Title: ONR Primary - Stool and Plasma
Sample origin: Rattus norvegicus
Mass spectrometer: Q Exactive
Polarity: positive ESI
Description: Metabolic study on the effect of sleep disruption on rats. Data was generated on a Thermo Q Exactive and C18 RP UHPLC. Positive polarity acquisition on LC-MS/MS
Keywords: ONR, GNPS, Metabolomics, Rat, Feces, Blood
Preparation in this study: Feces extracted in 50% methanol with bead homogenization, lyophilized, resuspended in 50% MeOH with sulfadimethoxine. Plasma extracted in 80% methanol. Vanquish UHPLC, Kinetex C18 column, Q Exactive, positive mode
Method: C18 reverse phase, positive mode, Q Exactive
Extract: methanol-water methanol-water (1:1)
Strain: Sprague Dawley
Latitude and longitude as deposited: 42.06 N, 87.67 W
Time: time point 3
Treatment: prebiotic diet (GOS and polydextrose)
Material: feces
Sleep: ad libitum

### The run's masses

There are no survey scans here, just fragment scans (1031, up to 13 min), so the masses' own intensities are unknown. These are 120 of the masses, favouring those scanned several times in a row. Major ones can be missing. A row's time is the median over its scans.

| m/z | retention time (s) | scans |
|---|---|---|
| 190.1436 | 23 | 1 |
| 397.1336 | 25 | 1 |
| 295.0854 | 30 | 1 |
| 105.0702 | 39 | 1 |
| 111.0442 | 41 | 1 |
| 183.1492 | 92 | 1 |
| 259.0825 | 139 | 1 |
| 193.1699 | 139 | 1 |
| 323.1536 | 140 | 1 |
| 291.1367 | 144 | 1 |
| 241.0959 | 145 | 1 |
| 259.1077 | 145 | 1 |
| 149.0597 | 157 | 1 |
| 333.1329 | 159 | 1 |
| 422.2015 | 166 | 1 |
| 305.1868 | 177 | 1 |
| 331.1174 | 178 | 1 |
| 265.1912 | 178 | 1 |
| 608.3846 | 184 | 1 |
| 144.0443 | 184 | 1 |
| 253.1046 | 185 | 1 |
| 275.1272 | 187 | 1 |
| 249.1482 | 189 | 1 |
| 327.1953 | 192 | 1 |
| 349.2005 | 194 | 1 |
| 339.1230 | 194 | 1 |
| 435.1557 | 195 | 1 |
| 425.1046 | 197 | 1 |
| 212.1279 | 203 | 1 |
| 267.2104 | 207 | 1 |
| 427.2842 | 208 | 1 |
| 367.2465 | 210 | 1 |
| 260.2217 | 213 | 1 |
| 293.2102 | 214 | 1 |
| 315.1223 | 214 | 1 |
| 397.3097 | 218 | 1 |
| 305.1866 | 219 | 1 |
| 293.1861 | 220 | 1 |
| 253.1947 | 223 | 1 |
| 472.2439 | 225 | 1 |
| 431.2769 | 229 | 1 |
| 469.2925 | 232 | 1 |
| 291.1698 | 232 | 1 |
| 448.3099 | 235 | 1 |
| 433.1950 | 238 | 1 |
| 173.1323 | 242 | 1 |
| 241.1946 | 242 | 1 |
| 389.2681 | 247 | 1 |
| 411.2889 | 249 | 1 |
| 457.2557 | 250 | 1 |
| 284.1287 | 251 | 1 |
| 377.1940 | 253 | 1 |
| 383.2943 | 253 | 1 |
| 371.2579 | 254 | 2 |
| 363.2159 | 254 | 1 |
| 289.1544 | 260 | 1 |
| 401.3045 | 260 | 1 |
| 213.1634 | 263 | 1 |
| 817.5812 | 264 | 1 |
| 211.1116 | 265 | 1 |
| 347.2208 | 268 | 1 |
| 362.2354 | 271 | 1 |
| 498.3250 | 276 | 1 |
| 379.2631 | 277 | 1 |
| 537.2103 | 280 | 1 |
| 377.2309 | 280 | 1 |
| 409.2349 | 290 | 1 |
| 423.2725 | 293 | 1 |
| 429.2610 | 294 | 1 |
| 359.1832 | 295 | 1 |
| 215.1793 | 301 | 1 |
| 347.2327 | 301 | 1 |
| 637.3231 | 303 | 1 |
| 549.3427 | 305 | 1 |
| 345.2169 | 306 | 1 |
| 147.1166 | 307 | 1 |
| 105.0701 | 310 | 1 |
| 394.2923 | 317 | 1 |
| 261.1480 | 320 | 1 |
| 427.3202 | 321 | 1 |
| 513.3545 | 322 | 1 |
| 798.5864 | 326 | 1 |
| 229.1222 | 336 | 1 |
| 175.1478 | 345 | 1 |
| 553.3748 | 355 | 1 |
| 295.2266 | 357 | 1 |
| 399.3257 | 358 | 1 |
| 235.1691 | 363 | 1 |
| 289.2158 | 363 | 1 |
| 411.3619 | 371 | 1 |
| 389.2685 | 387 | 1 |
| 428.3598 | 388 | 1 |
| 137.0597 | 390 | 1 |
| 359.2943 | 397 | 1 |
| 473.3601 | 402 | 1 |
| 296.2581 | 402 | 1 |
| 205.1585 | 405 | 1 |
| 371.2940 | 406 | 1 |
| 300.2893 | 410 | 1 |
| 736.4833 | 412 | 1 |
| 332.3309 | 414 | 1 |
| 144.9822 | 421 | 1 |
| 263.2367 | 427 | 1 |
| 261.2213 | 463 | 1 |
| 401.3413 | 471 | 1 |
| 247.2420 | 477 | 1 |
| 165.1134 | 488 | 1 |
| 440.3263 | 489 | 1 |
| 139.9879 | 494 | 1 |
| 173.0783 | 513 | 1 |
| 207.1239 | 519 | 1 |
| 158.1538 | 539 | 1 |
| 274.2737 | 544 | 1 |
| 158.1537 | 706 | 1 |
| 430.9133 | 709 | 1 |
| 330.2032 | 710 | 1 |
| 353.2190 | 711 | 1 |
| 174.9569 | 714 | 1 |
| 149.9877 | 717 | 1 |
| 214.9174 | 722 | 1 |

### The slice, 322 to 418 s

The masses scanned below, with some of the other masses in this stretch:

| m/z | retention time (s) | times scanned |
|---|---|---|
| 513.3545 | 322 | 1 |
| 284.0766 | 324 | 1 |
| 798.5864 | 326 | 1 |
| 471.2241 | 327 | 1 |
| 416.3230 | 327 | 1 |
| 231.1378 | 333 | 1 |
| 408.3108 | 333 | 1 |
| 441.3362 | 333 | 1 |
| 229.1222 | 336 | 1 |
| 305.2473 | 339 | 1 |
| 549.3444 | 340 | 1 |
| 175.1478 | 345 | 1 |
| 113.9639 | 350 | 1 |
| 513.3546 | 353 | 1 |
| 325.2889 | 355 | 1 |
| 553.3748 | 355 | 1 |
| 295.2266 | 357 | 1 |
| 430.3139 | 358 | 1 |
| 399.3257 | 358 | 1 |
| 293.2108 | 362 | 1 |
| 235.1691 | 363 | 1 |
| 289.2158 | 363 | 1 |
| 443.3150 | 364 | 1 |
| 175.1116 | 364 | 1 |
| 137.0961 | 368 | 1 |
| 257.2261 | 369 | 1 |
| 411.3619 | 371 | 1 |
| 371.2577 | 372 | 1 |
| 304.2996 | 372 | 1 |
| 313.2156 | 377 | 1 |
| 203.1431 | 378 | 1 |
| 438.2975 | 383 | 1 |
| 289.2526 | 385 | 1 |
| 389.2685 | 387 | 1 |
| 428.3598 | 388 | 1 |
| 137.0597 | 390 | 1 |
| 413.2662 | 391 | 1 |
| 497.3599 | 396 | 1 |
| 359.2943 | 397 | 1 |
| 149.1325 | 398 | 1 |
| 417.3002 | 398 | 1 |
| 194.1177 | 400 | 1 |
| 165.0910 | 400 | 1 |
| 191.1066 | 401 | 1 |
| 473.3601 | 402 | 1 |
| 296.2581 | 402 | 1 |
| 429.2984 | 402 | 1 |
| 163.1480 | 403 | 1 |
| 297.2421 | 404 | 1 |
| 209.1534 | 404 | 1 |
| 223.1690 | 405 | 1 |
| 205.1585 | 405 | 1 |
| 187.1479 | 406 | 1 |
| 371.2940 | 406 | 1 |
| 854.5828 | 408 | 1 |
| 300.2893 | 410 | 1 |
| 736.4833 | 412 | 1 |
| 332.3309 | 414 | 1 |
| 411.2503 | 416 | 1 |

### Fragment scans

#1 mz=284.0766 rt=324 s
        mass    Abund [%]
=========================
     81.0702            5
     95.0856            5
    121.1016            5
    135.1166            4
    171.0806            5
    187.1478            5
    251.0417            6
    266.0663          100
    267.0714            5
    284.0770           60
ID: Mass differences fit H2O to 266.0663. Small ions: 81.0702 C6H9+. Tentative formulas, best first: C12H14NO7+, score 0.94. If right, neutral C12H13NO7, [M+H]+. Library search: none.

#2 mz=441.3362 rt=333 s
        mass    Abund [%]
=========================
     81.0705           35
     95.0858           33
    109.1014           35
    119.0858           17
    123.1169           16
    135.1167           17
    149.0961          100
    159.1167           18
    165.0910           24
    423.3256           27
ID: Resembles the [M+H-H2O]+ spectrum of Trametenolic acid (CC(C)=CCCC(C(=O)O)C1CCC2(C)C3=C(CCC12C)C1(C)CCC(O)C(C)(C)C1CC3, m/z 439.3571); the precursor differs by +O -CH2. That gives C29H45O3+. The link is tentative.

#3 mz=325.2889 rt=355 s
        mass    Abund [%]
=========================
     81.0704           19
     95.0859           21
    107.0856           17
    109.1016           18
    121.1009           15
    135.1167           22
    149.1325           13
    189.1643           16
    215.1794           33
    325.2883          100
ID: Assigned ions: 215.1794 C16H23+, 135.1167 C10H15+, 109.1016 C8H13+, 107.0856 C8H11+, 95.0859 C7H11+, 81.0704 C6H9+. Composition C24H37+; not identified further.
Chance of each structure for C24H40O2 [M+H-2H2O]+:
- CC(CCC=O)C1CCC2C3C(O)CC4CCCCC4(C)C3CCC12C, p=0.05
- 5beta-Cholanic acid, CC(CCC(=O)O)C1CCC2C3CCC4CCCCC4(C)C3CCC12C, p=0.04
- CC(CCCO)C1CCC2C3CC=C4CC(O)CCC4(C)C3CCC12C, p=0.03
- something else, p=0.88

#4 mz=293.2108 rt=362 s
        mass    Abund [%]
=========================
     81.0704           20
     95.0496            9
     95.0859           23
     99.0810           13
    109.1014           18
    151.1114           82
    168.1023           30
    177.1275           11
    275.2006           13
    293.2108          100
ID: Peaks explained: 275.2006 C18H27O2+, 151.1114 C10H15O+, 109.1014 C8H13+, 99.0810 C6H11O+, 95.0859 C7H11+, 81.0704 C6H9+. Composition C18H29O3+; not identified further.

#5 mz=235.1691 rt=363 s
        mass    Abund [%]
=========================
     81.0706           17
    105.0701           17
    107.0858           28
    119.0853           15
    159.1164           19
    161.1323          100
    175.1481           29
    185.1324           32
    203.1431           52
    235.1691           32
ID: Composition C15H23O2+; not identified further.

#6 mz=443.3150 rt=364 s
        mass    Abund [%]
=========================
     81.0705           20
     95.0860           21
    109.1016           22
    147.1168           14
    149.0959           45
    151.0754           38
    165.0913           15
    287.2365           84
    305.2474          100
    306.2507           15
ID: Ion formula probably C28H43O4+.

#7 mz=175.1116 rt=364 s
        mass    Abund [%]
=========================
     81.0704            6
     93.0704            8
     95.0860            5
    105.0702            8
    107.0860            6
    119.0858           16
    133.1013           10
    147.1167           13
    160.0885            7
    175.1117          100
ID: Composition C12H15O+; not identified further.

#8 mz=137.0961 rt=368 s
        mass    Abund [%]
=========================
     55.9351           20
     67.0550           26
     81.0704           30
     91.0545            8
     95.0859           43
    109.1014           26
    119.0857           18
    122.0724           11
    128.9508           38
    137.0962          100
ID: Composition C9H13O+; not identified further.

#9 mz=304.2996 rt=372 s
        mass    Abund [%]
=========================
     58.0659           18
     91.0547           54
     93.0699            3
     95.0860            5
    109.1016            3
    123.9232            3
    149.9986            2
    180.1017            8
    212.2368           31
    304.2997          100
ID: [M]+ of C21H38N: Benzododecinium, CCCCCCCCCCCC[N+](C)(C)Cc1ccccc1, or an isomer much like it.

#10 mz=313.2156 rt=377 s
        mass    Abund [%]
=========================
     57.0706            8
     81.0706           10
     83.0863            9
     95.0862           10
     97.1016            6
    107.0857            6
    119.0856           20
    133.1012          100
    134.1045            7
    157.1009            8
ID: Fragment formulas: 133.1012 C10H13+, 119.0856 C9H11+, 95.0862 C7H11+, 81.0706 C6H9+. Composition C21H29O2+; not identified further.
Chance of each structure for C21H28O2 [M+H]+:
- CC(=O)OC1CCC2C3CCc4cc(C)ccc4C3CCC12C, p=0.12
- CC(=O)OC1CCC2C3CCc4c(C)cccc4C3CCC12C, p=0.08
- something else, p=0.80

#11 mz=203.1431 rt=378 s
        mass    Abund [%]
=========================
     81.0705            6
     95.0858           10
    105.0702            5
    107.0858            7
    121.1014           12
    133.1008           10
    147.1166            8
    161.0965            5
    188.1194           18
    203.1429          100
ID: Composition C14H19O+; not identified further.

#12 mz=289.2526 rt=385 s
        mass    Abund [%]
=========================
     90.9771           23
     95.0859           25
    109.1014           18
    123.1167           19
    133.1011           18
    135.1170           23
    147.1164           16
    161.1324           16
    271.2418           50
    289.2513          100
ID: Composition C20H33O+; not identified further.

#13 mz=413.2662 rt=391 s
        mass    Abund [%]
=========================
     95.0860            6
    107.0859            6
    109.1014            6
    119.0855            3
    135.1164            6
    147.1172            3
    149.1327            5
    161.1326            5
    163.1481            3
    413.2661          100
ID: Ion C24H38NaO4+, likely [M+Na]+ of C24H38O4; structure open.

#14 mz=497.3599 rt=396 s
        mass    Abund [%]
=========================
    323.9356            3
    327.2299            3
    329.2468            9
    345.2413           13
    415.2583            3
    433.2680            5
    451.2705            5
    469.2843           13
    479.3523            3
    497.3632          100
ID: Ion formula probably C30H50NaO4+. This scan alone may not settle the call.

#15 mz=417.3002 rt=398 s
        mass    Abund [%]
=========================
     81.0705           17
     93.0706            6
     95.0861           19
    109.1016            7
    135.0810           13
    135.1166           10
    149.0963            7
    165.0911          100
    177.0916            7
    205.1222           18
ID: Assigned ions: 205.1222 C13H17O2+, 165.0911 C10H13O2+, 95.0861 C7H11+, 81.0705 C6H9+. Ion C26H41O4+, likely [M+H]+ of C26H40O4; structure open.
Chance of each structure for C26H40O4 [M+H]+:
- CC(=CCCCCC(C)C(=O)O)CCCC1(C)CCc2c(C)c(O)c(C)c(C)c2O1, p=0.05
- CC(C)=CCCC(C)=CCOCCOCC1(C)CCc2c(C)c(O)c(C)c(C)c2O1, p=0.05
- something else, p=0.90

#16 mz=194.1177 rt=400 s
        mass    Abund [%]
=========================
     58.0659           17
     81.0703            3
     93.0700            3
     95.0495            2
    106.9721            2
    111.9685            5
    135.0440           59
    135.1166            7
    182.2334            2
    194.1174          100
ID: Mass differences fit C3H9N to 135.0440. [M]+ of C11H16NO2; best candidate, uncertain: (4-carboxyphenyl)methyl-trimethylazanium, C[N+](C)(C)Cc1ccc(C(=O)O)cc1.
Chance of each structure for C11H16NO2 [M]+:
- (4-carboxyphenyl)methyl-trimethylazanium, C[N+](C)(C)Cc1ccc(C(=O)O)cc1, p=0.56
- (3-carboxyphenyl)methyl-trimethylazanium, C[N+](C)(C)Cc1cccc(C(=O)O)c1, p=0.06
- something else, p=0.38

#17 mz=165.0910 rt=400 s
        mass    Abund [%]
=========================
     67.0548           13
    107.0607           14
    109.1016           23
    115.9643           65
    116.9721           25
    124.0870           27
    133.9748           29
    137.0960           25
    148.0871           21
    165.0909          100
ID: Mass differences fit CO to 137.0960. Fragment formulas: 137.0960 C9H13O+, 109.1016 C8H13+, 67.0548 C5H7+. Ion formula probably C10H13O2+.

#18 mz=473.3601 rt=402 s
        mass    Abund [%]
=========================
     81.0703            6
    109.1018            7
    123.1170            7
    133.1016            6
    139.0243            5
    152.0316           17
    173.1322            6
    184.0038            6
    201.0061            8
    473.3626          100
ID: Small ions: 173.1322 C13H17+, 133.1016 C10H13+, 123.1170 C9H15+, 109.1018 C8H13+, 81.0703 C6H9+. No formula scored well. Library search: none.

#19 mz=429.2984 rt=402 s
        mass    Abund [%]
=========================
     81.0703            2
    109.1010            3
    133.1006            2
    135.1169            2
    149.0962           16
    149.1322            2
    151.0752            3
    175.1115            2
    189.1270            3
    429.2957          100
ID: Small ions: 149.1322 C11H17+, 149.0962 C10H13O+, 135.1169 C10H15+, 109.1010 C8H13+, 81.0703 C6H9+. Tentative formulas, best first: C27H41O4+, score 0.24. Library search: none.

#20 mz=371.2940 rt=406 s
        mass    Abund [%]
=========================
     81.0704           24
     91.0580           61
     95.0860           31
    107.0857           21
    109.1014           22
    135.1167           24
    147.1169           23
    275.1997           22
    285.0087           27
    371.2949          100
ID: Composition C25H39O2+; not identified further.

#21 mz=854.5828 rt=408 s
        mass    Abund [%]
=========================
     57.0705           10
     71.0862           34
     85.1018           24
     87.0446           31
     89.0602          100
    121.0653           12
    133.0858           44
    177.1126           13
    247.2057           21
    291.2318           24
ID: Tentatively CCCCCCCCCc1ccc(OCCOCCOCCOCCOCCOCCOCCOCCOCCOCCOCCOCCOCCOCCO)cc1 or a related isomer (C43H80O15, [M+NH4]+).
Chance of each structure for C43H80O15 [M+NH4]+:
- CCCCCCCCCc1ccc(OCCOCCOCCOCCOCCOCCOCCOCCOCCOCCOCCOCCOCCOCCO)cc1, p=0.33
- CCC(C)CCC(CC)c1ccc(OCCOCCOCCOCCOCCOCCOCCOCCOCCOCCOCCOCCOCCOCCO)cc1, p=0.06
- CCCCCCC(C)(C)c1ccc(OCCOCCOCCOCCOCCOCCOCCOCCOCCOCCOCCOCCOCCOCCO)cc1, p=0.04
- something else, p=0.57

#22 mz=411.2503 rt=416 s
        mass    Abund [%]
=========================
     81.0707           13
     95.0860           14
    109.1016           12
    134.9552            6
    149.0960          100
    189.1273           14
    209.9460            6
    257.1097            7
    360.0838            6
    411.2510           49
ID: Composition C24H36NaO4+; not identified further. This ion alone may not settle the call.

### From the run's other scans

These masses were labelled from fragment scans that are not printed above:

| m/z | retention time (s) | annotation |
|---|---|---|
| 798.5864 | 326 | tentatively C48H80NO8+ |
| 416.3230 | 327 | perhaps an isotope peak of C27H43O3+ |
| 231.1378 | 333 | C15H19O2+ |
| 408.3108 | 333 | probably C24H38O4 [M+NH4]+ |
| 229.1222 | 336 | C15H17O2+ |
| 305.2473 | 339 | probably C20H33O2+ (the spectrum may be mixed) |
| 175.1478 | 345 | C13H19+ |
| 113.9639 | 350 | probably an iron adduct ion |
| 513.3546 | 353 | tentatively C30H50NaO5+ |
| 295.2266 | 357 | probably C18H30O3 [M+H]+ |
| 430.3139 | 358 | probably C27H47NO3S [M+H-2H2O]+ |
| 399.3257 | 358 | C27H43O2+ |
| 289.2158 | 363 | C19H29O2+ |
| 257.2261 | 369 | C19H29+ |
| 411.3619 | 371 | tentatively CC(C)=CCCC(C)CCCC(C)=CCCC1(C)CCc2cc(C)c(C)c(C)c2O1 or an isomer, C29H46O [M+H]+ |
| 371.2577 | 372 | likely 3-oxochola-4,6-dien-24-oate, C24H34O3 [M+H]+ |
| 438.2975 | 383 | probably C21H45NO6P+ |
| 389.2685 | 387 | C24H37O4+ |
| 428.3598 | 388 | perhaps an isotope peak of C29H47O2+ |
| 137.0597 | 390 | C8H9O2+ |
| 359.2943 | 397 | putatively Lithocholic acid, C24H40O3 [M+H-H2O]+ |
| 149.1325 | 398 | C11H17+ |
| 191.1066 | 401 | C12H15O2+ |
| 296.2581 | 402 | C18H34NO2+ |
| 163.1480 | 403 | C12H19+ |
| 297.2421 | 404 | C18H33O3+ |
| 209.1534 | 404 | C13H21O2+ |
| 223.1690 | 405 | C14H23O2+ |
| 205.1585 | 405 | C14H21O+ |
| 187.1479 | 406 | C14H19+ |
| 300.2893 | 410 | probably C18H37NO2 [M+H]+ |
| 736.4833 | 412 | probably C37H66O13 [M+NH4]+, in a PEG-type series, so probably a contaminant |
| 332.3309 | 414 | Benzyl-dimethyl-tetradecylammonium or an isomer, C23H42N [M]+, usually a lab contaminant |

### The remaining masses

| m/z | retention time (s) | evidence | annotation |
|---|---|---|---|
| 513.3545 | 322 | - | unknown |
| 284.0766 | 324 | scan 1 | unknown |
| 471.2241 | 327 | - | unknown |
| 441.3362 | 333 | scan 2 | C29H45O3+ |
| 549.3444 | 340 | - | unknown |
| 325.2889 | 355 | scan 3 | C24H37+ |
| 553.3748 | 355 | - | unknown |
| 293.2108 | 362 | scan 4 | C18H29O3+ |
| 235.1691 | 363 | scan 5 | C15H23O2+ |
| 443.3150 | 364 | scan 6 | tentatively C28H43O4+ |
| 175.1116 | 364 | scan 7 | C12H15O+ |
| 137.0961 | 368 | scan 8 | C9H13O+ |
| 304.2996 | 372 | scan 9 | Benzododecinium or an isomer, C21H38N [M]+, usually a lab contaminant |
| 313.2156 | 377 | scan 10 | C21H29O2+ |
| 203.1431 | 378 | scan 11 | C14H19O+ |
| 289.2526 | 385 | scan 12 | C20H33O+ |
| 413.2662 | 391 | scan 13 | probably C24H38O4 [M+Na]+ |
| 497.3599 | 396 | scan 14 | tentatively C30H50NaO4+ |
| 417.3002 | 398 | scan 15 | probably C26H40O4 [M+H]+ |
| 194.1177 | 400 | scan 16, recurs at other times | tentatively (4-carboxyphenyl)methyl-trimethylazanium, C11H16NO2 [M]+, usually a lab contaminant (perhaps background, or a peak's tail) |
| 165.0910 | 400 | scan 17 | tentatively C10H13O2+ |
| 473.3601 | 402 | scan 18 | unknown |
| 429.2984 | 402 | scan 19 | unknown |
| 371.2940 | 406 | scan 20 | C25H39O2+ |
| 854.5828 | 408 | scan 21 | tentatively CCCCCCCCCc1ccc(OCCOCCOCCOCCOCCOCCOCCOCCOCCOCCOCCOCCOCCOCCO)cc1 or an isomer, C43H80O15 [M+NH4]+, usually a lab contaminant |
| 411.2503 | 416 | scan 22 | probably C24H36NaO4+ |